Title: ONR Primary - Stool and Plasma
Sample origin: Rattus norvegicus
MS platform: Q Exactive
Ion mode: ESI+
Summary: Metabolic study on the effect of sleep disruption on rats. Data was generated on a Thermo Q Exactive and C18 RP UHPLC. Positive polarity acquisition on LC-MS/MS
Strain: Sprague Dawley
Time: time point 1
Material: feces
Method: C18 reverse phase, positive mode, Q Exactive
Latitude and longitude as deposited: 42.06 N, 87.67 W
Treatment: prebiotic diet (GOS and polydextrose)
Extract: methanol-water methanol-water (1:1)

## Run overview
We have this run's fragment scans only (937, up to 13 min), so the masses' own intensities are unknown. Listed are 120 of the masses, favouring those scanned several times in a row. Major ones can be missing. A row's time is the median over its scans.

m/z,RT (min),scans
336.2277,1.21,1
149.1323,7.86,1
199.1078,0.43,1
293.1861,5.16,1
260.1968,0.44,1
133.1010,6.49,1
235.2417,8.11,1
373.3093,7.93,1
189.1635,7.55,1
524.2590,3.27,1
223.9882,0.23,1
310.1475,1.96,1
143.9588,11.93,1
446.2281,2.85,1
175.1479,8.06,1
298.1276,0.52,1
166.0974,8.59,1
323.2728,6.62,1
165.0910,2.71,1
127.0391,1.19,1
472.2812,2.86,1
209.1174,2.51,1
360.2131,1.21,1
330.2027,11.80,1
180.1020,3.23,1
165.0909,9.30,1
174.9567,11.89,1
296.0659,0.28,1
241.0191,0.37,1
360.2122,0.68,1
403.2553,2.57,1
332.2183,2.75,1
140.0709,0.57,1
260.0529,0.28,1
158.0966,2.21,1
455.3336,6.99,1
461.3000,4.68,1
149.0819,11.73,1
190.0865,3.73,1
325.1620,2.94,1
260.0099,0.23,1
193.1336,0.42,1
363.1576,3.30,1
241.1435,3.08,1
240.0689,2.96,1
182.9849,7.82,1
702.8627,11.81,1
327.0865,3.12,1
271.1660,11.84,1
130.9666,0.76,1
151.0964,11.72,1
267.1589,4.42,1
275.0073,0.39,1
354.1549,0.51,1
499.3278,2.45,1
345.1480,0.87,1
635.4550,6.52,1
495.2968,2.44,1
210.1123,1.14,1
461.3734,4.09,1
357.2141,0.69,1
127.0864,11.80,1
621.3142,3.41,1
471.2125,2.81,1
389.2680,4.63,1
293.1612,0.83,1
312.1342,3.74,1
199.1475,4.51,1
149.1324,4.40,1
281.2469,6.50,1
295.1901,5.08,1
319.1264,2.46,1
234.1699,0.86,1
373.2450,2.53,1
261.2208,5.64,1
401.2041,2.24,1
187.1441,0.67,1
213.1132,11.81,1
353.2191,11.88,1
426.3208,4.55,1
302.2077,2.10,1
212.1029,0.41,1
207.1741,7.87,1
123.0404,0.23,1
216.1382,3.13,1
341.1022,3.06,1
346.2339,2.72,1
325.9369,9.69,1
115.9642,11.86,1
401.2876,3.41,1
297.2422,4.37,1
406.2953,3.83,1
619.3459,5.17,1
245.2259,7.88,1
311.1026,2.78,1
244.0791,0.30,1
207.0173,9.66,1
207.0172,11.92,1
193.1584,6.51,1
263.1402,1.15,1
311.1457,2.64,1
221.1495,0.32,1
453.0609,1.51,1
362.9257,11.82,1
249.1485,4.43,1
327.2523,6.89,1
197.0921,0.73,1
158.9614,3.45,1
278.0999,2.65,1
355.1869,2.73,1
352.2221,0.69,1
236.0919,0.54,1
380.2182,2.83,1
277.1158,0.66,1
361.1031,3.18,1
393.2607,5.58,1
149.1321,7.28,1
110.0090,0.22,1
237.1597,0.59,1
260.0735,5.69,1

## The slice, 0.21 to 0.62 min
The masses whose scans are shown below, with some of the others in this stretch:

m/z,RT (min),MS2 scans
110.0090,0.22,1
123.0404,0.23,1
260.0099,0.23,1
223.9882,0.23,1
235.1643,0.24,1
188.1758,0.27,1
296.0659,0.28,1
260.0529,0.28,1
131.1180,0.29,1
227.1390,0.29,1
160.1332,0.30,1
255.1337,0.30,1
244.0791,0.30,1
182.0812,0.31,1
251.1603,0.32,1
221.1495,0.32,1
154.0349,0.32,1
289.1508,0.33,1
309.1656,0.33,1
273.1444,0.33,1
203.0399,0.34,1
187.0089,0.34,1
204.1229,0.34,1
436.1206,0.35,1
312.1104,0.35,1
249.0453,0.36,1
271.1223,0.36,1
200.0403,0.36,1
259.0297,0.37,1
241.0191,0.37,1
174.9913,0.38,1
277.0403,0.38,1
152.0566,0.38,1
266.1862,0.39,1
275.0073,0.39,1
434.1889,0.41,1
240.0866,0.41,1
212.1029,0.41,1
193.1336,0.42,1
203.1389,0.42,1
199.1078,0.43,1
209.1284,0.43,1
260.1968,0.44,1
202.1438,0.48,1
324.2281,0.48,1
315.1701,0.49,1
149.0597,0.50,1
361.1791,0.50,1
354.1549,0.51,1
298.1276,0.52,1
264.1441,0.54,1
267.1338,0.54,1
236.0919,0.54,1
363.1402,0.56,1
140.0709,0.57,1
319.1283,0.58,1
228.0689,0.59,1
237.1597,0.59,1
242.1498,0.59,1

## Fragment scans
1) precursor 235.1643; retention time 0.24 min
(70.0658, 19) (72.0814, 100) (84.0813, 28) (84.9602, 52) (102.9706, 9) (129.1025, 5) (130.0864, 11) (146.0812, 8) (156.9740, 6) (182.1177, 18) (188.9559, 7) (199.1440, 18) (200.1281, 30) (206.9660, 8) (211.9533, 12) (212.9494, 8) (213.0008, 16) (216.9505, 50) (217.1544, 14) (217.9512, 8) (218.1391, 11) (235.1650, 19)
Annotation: Tentative composition C10H23N2O4+.
Peaks:
- m/z 235.1650 precursor
- m/z 218.1391 C10H20NO4+
- m/z 217.1544 C10H21N2O3+
- m/z 200.1281 C10H18NO3+
- m/z 199.1440 C10H19N2O2+
- m/z 182.1177 C10H16NO2+
- m/z 146.0812 C6H12NO3+
- m/z 130.0864 C6H12NO2+
- m/z 129.1025 C6H13N2O+
- m/z 84.0813 C5H10N+
- m/z 72.0814 C4H10N+
- m/z 70.0658 C4H8N+

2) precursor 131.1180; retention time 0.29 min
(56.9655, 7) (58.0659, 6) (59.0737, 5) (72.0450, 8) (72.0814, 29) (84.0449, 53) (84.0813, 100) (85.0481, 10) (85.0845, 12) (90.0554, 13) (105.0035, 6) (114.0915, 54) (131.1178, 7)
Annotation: Ion C6H15N2O+, likely [M+H]+ of C6H14N2O; structure open.
Chance of each structure for C6H14N2O [M+H]+:
- 0.38 N-acetylputrescine, CC(=O)NCCCCN
- 0.06 NCCCCNCC=O (in silico)
- 0.56 not listed
Peaks:
- m/z 131.1178 precursor
- m/z 114.0915 C6H12NO+
- m/z 84.0813 C5H10N+
- m/z 72.0814 C4H10N+
- m/z 72.0450 C3H6NO+
- m/z 58.0659 C3H8N+

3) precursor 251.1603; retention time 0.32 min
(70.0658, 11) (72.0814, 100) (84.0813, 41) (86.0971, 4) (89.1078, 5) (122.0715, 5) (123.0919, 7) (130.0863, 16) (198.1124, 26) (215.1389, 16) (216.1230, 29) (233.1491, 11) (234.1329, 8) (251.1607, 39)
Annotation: Ion C10H23N2O5+, likely [M+H]+ of C10H22N2O5; structure open.
Chance of each structure for C10H22N2O5 [M+H]+:
- 0.05 NCCCCNCC(=O)C(O)C(O)C(O)CO (in silico)
- 0.04 NCCCCNC1C(O)OC(CO)C(O)C1O (in silico)
- 0.04 NCCCCNCC1(O)OC(CO)C(O)C1O (in silico)
- 0.03 NCCCCNC(C=O)C(O)C(O)C(O)CO (in silico)
- 0.84 not listed
Peaks:
- m/z 251.1607 precursor
- m/z 234.1329 C10H20NO5+
- m/z 233.1491 C10H21N2O4+
- m/z 216.1230 C10H18NO4+
- m/z 215.1389 C10H19N2O3+
- m/z 198.1124 C10H16NO3+
- m/z 130.0863 C6H12NO2+
- m/z 123.0919 C7H11N2+
- m/z 89.1078 C4H13N2+
- m/z 86.0971 C5H12N+
- m/z 84.0813 C5H10N+
- m/z 72.0814 C4H10N+
- m/z 70.0658 C4H8N+

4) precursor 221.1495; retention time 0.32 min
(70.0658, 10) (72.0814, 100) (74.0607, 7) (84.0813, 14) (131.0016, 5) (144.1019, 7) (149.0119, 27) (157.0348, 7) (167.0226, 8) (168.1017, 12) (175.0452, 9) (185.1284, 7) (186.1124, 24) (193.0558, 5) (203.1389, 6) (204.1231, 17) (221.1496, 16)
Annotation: Ion C9H21N2O4+, likely [M+H]+ of C9H20N2O4; structure open.
Chance of each structure for C9H20N2O4 [M+H]+:
- 0.18 NCCCCNCC(=O)C(O)C(O)CO (in silico)
- 0.07 2-(4-aminobutylamino)oxane-3,4,5-triol, NCCCCNC1OCC(O)C(O)C1O
- 0.75 not listed
Peaks:
- m/z 221.1496 precursor
- m/z 204.1231 C9H18NO4+
- m/z 203.1389 C9H19N2O3+
- m/z 186.1124 C9H16NO3+
- m/z 185.1284 C9H17N2O2+
- m/z 168.1017 C9H14NO2+
- m/z 144.1019 C7H14NO2+
- m/z 84.0813 C5H10N+
- m/z 74.0607 C3H8NO+
- m/z 72.0814 C4H10N+
- m/z 70.0658 C4H8N+

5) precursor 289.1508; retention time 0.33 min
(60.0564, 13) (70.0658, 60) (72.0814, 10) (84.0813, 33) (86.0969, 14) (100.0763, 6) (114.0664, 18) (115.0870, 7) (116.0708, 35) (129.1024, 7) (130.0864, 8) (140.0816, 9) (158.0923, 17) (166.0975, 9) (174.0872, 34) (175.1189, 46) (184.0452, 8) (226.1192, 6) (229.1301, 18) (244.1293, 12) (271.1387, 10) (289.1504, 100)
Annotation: Tentative composition C11H21N4O5+. Another ion of the same compound would help confirm this.
Peaks:
- m/z 289.1504 precursor
- m/z 244.1293 C10H18N3O4+
- m/z 229.1301 C9H17N4O3+
- m/z 226.1192 C10H16N3O3+
- m/z 175.1189 C6H15N4O2+
- m/z 174.0872 C6H12N3O3+
- m/z 166.0975 C8H12N3O+
- m/z 158.0923 C6H12N3O2+
- m/z 140.0816 C6H10N3O+
- m/z 130.0864 C6H12NO2+
- m/z 129.1024 C6H13N2O+
- m/z 116.0708 C5H10NO2+
- m/z 115.0870 C5H11N2O+
- m/z 114.0664 C4H8N3O+
- m/z 100.0763 C5H10NO+
- m/z 86.0969 C5H12N+
- m/z 84.0813 C5H10N+
- m/z 72.0814 C4H10N+
- m/z 70.0658 C4H8N+

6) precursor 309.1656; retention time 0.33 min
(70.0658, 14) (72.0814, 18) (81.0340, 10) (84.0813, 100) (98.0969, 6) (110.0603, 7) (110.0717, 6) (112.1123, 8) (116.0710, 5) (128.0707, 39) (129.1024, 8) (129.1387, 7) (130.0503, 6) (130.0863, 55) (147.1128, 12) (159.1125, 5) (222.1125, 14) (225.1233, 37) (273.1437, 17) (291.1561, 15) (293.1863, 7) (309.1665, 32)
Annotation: Level 3: C12H24N2O7 | [M+H]+ | fructosyl-lysine or isomer | NC(CCCCNCC(=O)C(O)C(O)C(O)CO)C(=O)O.
Peaks:
- m/z 309.1665 precursor
- m/z 291.1561 C12H23N2O6+
- m/z 273.1437 C12H21N2O5+
- m/z 225.1233 C11H17N2O3+
- m/z 159.1125 C7H15N2O2+
- m/z 147.1128 C6H15N2O2+
- m/z 130.0863 C6H12NO2+
- m/z 128.0707 C6H10NO2+
- m/z 110.0603 C6H8NO+
- m/z 98.0969 C6H12N+
- m/z 84.0813 C5H10N+
- m/z 81.0340 C5H5O+

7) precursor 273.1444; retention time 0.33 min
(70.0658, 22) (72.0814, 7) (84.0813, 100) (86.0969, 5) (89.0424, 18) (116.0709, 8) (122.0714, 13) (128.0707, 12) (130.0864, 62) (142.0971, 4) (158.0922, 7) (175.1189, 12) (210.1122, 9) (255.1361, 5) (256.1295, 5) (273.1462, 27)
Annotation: Appears at about the same time as scan 6, and the two masses fit one molecule, C12H24N2O7, as [M+H]+ there and [M+H-2H2O]+ here. That would make the ion C12H21N2O5+.
Peaks:
- m/z 273.1462 precursor
- m/z 210.1122 C11H16NO3+
- m/z 130.0864 C6H12NO2+
- m/z 128.0707 C6H10NO2+
- m/z 116.0709 C5H10NO2+
- m/z 86.0969 C5H12N+
- m/z 84.0813 C5H10N+
- m/z 72.0814 C4H10N+
- m/z 70.0658 C4H8N+

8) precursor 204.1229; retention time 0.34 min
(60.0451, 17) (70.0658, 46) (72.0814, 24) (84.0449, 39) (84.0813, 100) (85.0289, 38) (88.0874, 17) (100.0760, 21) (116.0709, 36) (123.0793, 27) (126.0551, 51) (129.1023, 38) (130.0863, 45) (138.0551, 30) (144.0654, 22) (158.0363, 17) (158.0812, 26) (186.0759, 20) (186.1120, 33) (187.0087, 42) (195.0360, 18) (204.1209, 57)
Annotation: Elutes with scan 4, and together they fit one molecule, C9H20N2O4, as [M+H]+ there and [M+H-NH3]+ here. Going by this scan only: Ranked ion formulas (unconfirmed): C9H18NO4+, score 0.89. Under C9H18NO4+: peaks explained: 186.1120 C9H16NO3+, 158.0812 C7H12NO3+, 144.0654 C6H10NO3+, 138.0551 C7H8NO2+, 130.0863 C6H12NO2+, 126.0551 C6H8NO2+, 116.0709 C5H10NO2+, 100.0760 C5H10NO+, 85.0289 C4H5O2+, 84.0813 C5H10N+, 84.0449 C4H6NO+, 72.0814 C4H10N+, 70.0658 C4H8N+, 60.0451 C2H6NO+. Neutral losses: H2O to 186.1120, C2H6O to 158.0812, C5H8O4 to 72.0814.

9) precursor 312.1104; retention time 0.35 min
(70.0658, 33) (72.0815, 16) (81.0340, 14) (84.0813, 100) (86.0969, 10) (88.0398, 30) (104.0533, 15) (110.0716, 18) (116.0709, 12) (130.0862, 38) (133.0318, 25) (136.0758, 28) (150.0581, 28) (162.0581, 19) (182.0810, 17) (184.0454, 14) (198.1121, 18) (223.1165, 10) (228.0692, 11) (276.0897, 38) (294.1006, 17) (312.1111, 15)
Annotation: Tentative composition C11H22NO7S+. Another ion of the same compound would help confirm this.
Peaks:
- m/z 312.1111 precursor
- m/z 294.1006 C11H20NO6S+
- m/z 276.0897 C11H18NO5S+
- m/z 228.0692 C10H14NO3S+
- m/z 198.1121 C10H16NO3+
- m/z 184.0454 C4H10NO7+
- m/z 182.0810 C9H12NO3+
- m/z 162.0581 C6H12NO2S+
- m/z 150.0581 C5H12NO2S+
- m/z 136.0758 C8H10NO+
- m/z 133.0318 C5H9O2S+
- m/z 130.0862 C6H12NO2+
- m/z 116.0709 C5H10NO2+
- m/z 104.0533 C4H10NS+
- m/z 88.0398 C3H6NO2+
- m/z 86.0969 C5H12N+
- m/z 84.0813 C5H10N+
- m/z 81.0340 C5H5O+
- m/z 72.0815 C4H10N+
- m/z 70.0658 C4H8N+

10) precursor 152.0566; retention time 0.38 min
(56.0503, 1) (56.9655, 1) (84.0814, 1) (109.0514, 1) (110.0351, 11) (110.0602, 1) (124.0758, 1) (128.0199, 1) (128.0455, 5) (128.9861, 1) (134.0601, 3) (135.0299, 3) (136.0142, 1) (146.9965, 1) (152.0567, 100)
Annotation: Ion formula C5H6N5O+; adduct and structure open.
Peaks:
- m/z 152.0567 precursor
- m/z 135.0299 C5H3N4O+
- m/z 110.0351 C4H4N3O+
- m/z 109.0514 C4H5N4+
- m/z 56.0503 C3H6N+

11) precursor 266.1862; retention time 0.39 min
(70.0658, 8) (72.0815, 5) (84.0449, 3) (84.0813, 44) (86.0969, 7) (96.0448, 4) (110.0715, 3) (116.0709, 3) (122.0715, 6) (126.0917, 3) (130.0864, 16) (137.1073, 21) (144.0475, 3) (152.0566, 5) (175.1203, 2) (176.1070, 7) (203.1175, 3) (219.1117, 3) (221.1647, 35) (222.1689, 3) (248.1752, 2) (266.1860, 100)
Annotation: Tentative composition C14H24N3O2+.
Peaks:
- m/z 266.1860 precursor
- m/z 248.1752 C14H22N3O+
- m/z 221.1647 C13H21N2O+
- m/z 203.1175 C12H15N2O+
- m/z 176.1070 C11H14NO+
- m/z 137.1073 C8H13N2+
- m/z 130.0864 C6H12NO2+
- m/z 126.0917 C7H12NO+
- m/z 122.0715 C6H8N3+
- m/z 116.0709 C5H10NO2+
- m/z 110.0715 C5H8N3+
- m/z 96.0448 C5H6NO+
- m/z 86.0969 C5H12N+
- m/z 84.0813 C5H10N+
- m/z 84.0449 C4H6NO+
- m/z 72.0815 C4H10N+
- m/z 70.0658 C4H8N+

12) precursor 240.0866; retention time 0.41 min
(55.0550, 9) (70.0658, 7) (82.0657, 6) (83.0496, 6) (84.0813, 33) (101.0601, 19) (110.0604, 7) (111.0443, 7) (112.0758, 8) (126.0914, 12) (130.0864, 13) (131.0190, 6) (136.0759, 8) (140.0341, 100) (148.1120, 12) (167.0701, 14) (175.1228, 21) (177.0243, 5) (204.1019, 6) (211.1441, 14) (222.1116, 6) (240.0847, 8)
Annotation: Ion C11H14NO5+, likely [M+H]+ of C11H13NO5; structure open.
Peaks:
- m/z 240.0847 precursor
- m/z 167.0701 C9H11O3+
- m/z 140.0341 C6H6NO3+
- m/z 136.0759 C8H10NO+
- m/z 126.0914 C7H12NO+
- m/z 112.0758 C6H10NO+
- m/z 111.0443 C6H7O2+
- m/z 110.0604 C6H8NO+
- m/z 101.0601 C5H9O2+
- m/z 84.0813 C5H10N+
- m/z 83.0496 C5H7O+
- m/z 82.0657 C5H8N+
- m/z 70.0658 C4H8N+
- m/z 55.0550 C4H7+

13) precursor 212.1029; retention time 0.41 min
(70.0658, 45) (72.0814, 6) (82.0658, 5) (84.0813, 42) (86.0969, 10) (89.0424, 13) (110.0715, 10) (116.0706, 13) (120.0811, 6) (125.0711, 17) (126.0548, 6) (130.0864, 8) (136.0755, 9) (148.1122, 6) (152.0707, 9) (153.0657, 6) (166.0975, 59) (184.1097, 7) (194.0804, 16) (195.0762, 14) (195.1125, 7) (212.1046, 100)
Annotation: Ion formula C9H14N3O3+; adduct and structure open.
Peaks:
- m/z 212.1046 precursor
- m/z 195.0762 C9H11N2O3+
- m/z 166.0975 C8H12N3O+
- m/z 153.0657 C7H9N2O2+
- m/z 152.0707 C8H10NO2+
- m/z 136.0755 C8H10NO+
- m/z 130.0864 C6H12NO2+
- m/z 126.0548 C6H8NO2+
- m/z 125.0711 C6H9N2O+
- m/z 120.0811 C8H10N+
- m/z 116.0706 C5H10NO2+
- m/z 110.0715 C5H8N3+
- m/z 86.0969 C5H12N+
- m/z 84.0813 C5H10N+
- m/z 82.0658 C5H8N+
- m/z 72.0814 C4H10N+
- m/z 70.0658 C4H8N+

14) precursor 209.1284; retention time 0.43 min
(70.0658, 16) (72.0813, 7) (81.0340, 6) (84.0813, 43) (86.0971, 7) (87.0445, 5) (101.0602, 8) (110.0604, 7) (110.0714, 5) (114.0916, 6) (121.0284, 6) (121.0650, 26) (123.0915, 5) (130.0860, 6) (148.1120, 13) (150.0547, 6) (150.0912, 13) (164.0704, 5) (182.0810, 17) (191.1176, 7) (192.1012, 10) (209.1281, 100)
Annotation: Ion formula C11H17N2O2+; adduct and structure open. This scan alone may not settle the call.
Peaks:
- m/z 209.1281 precursor
- m/z 191.1176 C11H15N2O+
- m/z 164.0704 C9H10NO2+
- m/z 150.0912 C9H12NO+
- m/z 150.0547 C8H8NO2+
- m/z 148.1120 C10H14N+
- m/z 130.0860 C6H12NO2+
- m/z 123.0915 C7H11N2+
- m/z 121.0650 C8H9O+
- m/z 121.0284 C7H5O2+
- m/z 114.0916 C6H12NO+
- m/z 110.0604 C6H8NO+
- m/z 101.0602 C5H9O2+
- m/z 87.0445 C4H7O2+
- m/z 86.0971 C5H12N+
- m/z 84.0813 C5H10N+
- m/z 81.0340 C5H5O+
- m/z 72.0813 C4H10N+
- m/z 70.0658 C4H8N+

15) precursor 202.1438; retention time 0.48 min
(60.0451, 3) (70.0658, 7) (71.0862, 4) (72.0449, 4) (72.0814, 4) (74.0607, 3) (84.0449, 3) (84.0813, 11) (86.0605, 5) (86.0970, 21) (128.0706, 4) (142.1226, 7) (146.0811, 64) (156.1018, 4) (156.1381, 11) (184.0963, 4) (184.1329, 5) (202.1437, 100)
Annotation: Ion formula C10H20NO3+; adduct and structure open.
Peaks:
- m/z 202.1437 precursor
- m/z 184.1329 C10H18NO2+
- m/z 156.1381 C9H18NO+
- m/z 156.1018 C8H14NO2+
- m/z 146.0811 C6H12NO3+
- m/z 142.1226 C8H16NO+
- m/z 128.0706 C6H10NO2+
- m/z 86.0970 C5H12N+
- m/z 86.0605 C4H8NO+
- m/z 84.0813 C5H10N+
- m/z 84.0449 C4H6NO+
- m/z 74.0607 C3H8NO+
- m/z 72.0814 C4H10N+
- m/z 72.0449 C3H6NO+
- m/z 71.0862 C5H11+
- m/z 70.0658 C4H8N+
- m/z 60.0451 C2H6NO+

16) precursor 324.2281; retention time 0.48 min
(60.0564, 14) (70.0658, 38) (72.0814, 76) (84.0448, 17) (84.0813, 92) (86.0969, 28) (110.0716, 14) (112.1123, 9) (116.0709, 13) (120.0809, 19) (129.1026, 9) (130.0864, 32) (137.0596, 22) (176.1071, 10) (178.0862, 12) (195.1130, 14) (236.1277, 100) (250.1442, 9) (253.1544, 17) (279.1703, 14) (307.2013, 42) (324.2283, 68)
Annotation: Ion C17H30N3O3+, likely [M+H]+ of C17H29N3O3; structure open.
Chance of each structure for C17H29N3O3 [M+H]+:
- 0.08 COc1cc(CCC(=O)NCCCCNCCCN)ccc1O (in silico)
- 0.06 COc1cc(CCC(=O)NCCCNCCCCN)ccc1O (in silico)
- 0.03 COc1ccc(CCC(=O)NCCCNCCCCN)cc1O (in silico)
- 0.83 not listed
Peaks:
- m/z 324.2283 precursor
- m/z 307.2013 C17H27N2O3+
- m/z 279.1703 C15H23N2O3+
- m/z 253.1544 C13H21N2O3+
- m/z 250.1442 C14H20NO3+
- m/z 236.1277 C13H18NO3+
- m/z 195.1130 C10H15N2O2+
- m/z 178.0862 C10H12NO2+
- m/z 176.1071 C11H14NO+
- m/z 137.0596 C8H9O2+
- m/z 130.0864 C6H12NO2+
- m/z 129.1026 C6H13N2O+
- m/z 120.0809 C8H10N+
- m/z 116.0709 C5H10NO2+
- m/z 112.1123 C7H14N+
- m/z 110.0716 C5H8N3+
- m/z 86.0969 C5H12N+
- m/z 84.0813 C5H10N+
- m/z 84.0448 C4H6NO+
- m/z 72.0814 C4H10N+
- m/z 70.0658 C4H8N+

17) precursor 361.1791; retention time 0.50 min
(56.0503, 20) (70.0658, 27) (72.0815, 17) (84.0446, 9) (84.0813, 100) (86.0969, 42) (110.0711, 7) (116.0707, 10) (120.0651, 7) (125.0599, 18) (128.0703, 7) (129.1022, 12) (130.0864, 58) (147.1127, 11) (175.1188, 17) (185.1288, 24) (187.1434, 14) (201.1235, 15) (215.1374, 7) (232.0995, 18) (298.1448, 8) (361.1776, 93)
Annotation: Low-mass fragments fit 147.1127 C6H15N2O2+, 120.0651 C4H10NO3+, 116.0707 C5H10NO2+, 110.0711 C5H8N3+, 86.0969 C5H12N+, 84.0813 C5H10N+, 84.0446 C4H6NO+, 72.0815 C4H10N+, 70.0658 C4H8N+, 56.0503 C3H6N+. Commonly read as 86.0969 (leucine or isoleucine immonium), 84.0813 (lysine or pipecolate immonium), 70.0658 (proline immonium), though other structures fit.

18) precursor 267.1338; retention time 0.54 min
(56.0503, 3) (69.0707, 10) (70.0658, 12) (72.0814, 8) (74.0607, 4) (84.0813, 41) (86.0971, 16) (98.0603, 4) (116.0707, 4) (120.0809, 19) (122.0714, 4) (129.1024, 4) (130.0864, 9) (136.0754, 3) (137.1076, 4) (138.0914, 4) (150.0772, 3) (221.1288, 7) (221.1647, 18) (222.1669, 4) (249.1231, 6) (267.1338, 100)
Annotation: Ion formula C13H19N2O4+; adduct and structure open.
Peaks:
- m/z 267.1338 precursor
- m/z 249.1231 C13H17N2O3+
- m/z 221.1288 C12H17N2O2+
- m/z 150.0772 C5H12NO4+
- m/z 138.0914 C8H12NO+
- m/z 137.1076 C8H13N2+
- m/z 136.0754 C8H10NO+
- m/z 130.0864 C6H12NO2+
- m/z 129.1024 C6H13N2O+
- m/z 120.0809 C8H10N+
- m/z 116.0707 C5H10NO2+
- m/z 98.0603 C5H8NO+
- m/z 86.0971 C5H12N+
- m/z 84.0813 C5H10N+
- m/z 74.0607 C3H8NO+
- m/z 72.0814 C4H10N+
- m/z 70.0658 C4H8N+
- m/z 69.0707 C5H9+
- m/z 56.0503 C3H6N+

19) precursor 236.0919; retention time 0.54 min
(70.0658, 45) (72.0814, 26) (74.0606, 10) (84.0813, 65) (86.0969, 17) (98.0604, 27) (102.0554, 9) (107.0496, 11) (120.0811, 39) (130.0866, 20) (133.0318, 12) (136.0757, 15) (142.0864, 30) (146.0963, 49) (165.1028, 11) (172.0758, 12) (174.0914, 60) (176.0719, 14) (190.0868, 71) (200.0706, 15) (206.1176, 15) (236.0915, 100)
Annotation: Ion formula C12H14NO4+; adduct and structure open.
Peaks:
- m/z 236.0915 precursor
- m/z 200.0706 C12H10NO2+
- m/z 190.0868 C11H12NO2+
- m/z 176.0719 C10H10NO2+
- m/z 174.0914 C11H12NO+
- m/z 172.0758 C11H10NO+
- m/z 146.0963 C10H12N+
- m/z 136.0757 C8H10NO+
- m/z 120.0811 C8H10N+
- m/z 107.0496 C7H7O+
- m/z 102.0554 C4H8NO2+
- m/z 98.0604 C5H8NO+
- m/z 84.0813 C5H10N+
- m/z 74.0606 C3H8NO+
- m/z 72.0814 C4H10N+
- m/z 70.0658 C4H8N+

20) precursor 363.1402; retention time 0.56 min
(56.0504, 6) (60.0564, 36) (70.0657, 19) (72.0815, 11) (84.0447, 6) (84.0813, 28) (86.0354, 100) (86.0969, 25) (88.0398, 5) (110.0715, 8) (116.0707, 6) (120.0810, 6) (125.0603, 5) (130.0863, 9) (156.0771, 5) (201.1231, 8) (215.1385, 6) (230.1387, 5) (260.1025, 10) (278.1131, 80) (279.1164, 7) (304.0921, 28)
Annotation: Ranked ion formulas (unconfirmed): C15H19N6O5+, score 0.09. Low-mass fragments fit 156.0771 C6H10N3O2+, 125.0603 C7H9O2+, 120.0810 C8H10N+, 116.0707 C5H10NO2+, 110.0715 C5H8N3+, 88.0398 C3H6NO2+, 86.0969 C5H12N+, 84.0813 C5H10N+, 84.0447 C4H6NO+, 72.0815 C4H10N+, 70.0657 C4H8N+, 56.0504 C3H6N+. Commonly read as 86.0969 (leucine or isoleucine immonium), 84.0813 (lysine or pipecolate immonium), 70.0657 (proline immonium), though other structures fit.

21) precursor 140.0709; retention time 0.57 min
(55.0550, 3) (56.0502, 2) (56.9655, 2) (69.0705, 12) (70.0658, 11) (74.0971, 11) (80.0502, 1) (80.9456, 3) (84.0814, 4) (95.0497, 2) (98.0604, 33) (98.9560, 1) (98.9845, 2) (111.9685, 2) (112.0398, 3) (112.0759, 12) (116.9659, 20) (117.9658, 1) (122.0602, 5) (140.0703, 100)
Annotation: Ion formula C7H10NO2+; adduct and structure open.
Peaks:
- m/z 140.0703 precursor
- m/z 122.0602 C7H8NO+
- m/z 112.0759 C6H10NO+
- m/z 112.0398 C5H6NO2+
- m/z 98.0604 C5H8NO+
- m/z 95.0497 C6H7O+
- m/z 84.0814 C5H10N+
- m/z 80.0502 C5H6N+
- m/z 70.0658 C4H8N+
- m/z 69.0705 C5H9+
- m/z 56.0502 C3H6N+
- m/z 55.0550 C4H7+

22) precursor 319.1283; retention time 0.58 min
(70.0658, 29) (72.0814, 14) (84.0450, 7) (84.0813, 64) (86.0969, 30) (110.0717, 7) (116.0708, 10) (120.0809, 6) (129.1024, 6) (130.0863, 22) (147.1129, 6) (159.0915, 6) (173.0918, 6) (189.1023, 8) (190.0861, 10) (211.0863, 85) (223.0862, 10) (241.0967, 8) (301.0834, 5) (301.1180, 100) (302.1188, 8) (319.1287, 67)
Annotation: Ion C16H19N2O5+, likely [M+H]+ of C16H18N2O5; structure open.
Chance of each structure for C16H18N2O5 [M+H]+:
- 0.11 1-(9H-pyrido[3,4-b]indol-1-yl)pentane-1,2,3,4,5-pentol, OCC(O)C(O)C(O)C(O)c1nccc2c1[nH]c1ccccc12 (in silico)
- 0.06 OCc1cc2c([nH]c3ccccc32)c(C(O)C(O)C(O)CO)n1
- 0.04 1-(1H-perimidin-2-yl)pentane-1,2,3,4,5-pentol, OCC(O)C(O)C(O)C(O)C1=Nc2cccc3cccc(c23)N1
- 0.79 not listed
Peaks:
- m/z 319.1287 precursor
- m/z 301.1180 C16H17N2O4+
- m/z 241.0967 C14H13N2O2+
- m/z 223.0862 C14H11N2O+
- m/z 211.0863 C13H11N2O+
- m/z 190.0861 C11H12NO2+
- m/z 189.1023 C11H13N2O+
- m/z 173.0918 C7H13N2O3+
- m/z 159.0915 C10H11N2+
- m/z 130.0863 C6H12NO2+
- m/z 129.1024 C6H13N2O+
- m/z 120.0809 C8H10N+
- m/z 116.0708 C5H10NO2+
- m/z 86.0969 C5H12N+
- m/z 84.0813 C5H10N+
- m/z 84.0450 C4H6NO+
- m/z 72.0814 C4H10N+
- m/z 70.0658 C4H8N+

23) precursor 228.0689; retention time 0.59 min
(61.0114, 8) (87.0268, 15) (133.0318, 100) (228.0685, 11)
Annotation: Tentative composition C10H14NO3S+.
Chance of each structure for C10H14NO3S [M]+:
- 0.17 CSCCC(C(=O)O)[n+]1cccc(O)c1 (in silico)
- 0.83 not listed
Peaks:
- m/z 228.0685 precursor
- m/z 133.0318 C5H9O2S+
- m/z 87.0268 C4H7S+
- m/z 61.0114 C2H5S+

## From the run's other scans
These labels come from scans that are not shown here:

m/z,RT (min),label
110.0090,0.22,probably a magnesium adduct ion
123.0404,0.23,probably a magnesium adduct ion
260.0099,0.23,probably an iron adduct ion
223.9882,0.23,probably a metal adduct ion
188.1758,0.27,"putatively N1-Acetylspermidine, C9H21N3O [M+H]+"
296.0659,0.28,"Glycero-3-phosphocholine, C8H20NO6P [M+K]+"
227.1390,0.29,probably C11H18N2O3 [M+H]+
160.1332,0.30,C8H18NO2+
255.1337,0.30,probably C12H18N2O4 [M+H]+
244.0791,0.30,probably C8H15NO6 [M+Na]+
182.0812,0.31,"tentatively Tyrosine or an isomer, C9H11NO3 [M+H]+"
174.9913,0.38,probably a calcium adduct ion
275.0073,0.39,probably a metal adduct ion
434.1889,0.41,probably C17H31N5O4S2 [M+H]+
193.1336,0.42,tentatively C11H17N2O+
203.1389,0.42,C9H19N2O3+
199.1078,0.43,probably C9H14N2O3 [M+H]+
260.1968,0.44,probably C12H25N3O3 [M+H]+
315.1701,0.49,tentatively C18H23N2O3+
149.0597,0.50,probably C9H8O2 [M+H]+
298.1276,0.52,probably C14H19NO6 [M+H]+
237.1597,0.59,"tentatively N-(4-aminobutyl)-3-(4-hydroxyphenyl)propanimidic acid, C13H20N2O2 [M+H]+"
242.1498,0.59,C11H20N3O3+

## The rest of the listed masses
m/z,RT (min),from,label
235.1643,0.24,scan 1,tentatively C10H23N2O4+
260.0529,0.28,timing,probably [M+K]+ of the molecule that gives 244.0791 (C8H15NO6)
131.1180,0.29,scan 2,probably C6H14N2O [M+H]+
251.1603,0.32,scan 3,probably C10H22N2O5 [M+H]+
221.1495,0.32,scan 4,probably C9H20N2O4 [M+H]+
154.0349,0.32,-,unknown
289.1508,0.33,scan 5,tentatively C11H21N4O5+
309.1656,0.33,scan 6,"tentatively fructosyl-lysine or an isomer, C12H24N2O7 [M+H]+"
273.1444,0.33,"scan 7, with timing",probably [M+H-2H2O]+ of the molecule that gives 309.1656 (tentatively fructosyl-lysine or an isomer)
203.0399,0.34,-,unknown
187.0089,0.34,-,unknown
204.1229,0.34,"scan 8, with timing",probably [M+H-NH3]+ of the molecule that gives 221.1495 (C9H20N2O4)
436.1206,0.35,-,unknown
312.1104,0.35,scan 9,tentatively C11H22NO7S+
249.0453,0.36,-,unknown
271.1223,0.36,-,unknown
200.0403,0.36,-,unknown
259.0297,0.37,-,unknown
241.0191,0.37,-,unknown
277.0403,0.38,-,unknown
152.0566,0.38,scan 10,C5H6N5O+
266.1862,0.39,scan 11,tentatively C14H24N3O2+
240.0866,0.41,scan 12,probably C11H13NO5 [M+H]+
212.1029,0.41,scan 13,C9H14N3O3+
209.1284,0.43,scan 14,probably C11H17N2O2+
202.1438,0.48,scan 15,C10H20NO3+
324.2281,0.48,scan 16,probably C17H29N3O3 [M+H]+
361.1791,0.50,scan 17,unknown
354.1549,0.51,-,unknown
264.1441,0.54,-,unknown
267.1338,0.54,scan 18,C13H19N2O4+
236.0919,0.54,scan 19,C12H14NO4+
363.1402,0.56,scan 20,unknown
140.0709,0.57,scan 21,C7H10NO2+
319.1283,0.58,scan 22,probably C16H18N2O5 [M+H]+
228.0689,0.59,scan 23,tentatively C10H14NO3S+

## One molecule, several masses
- At 0.30 min, 2 masses probably come from one molecule, C8H15NO6: 244.0791 [M+Na]+ and 260.0529 [M+K]+.
- At 0.32 min, 2 masses probably come from one molecule, C9H20N2O4: 221.1495 [M+H]+ and 204.1229 [M+H-NH3]+.
- At 0.33 min, 2 masses probably come from one molecule, tentatively fructosyl-lysine or an isomer (C12H24N2O7): 309.1656 [M+H]+ and 273.1444 [M+H-2H2O]+.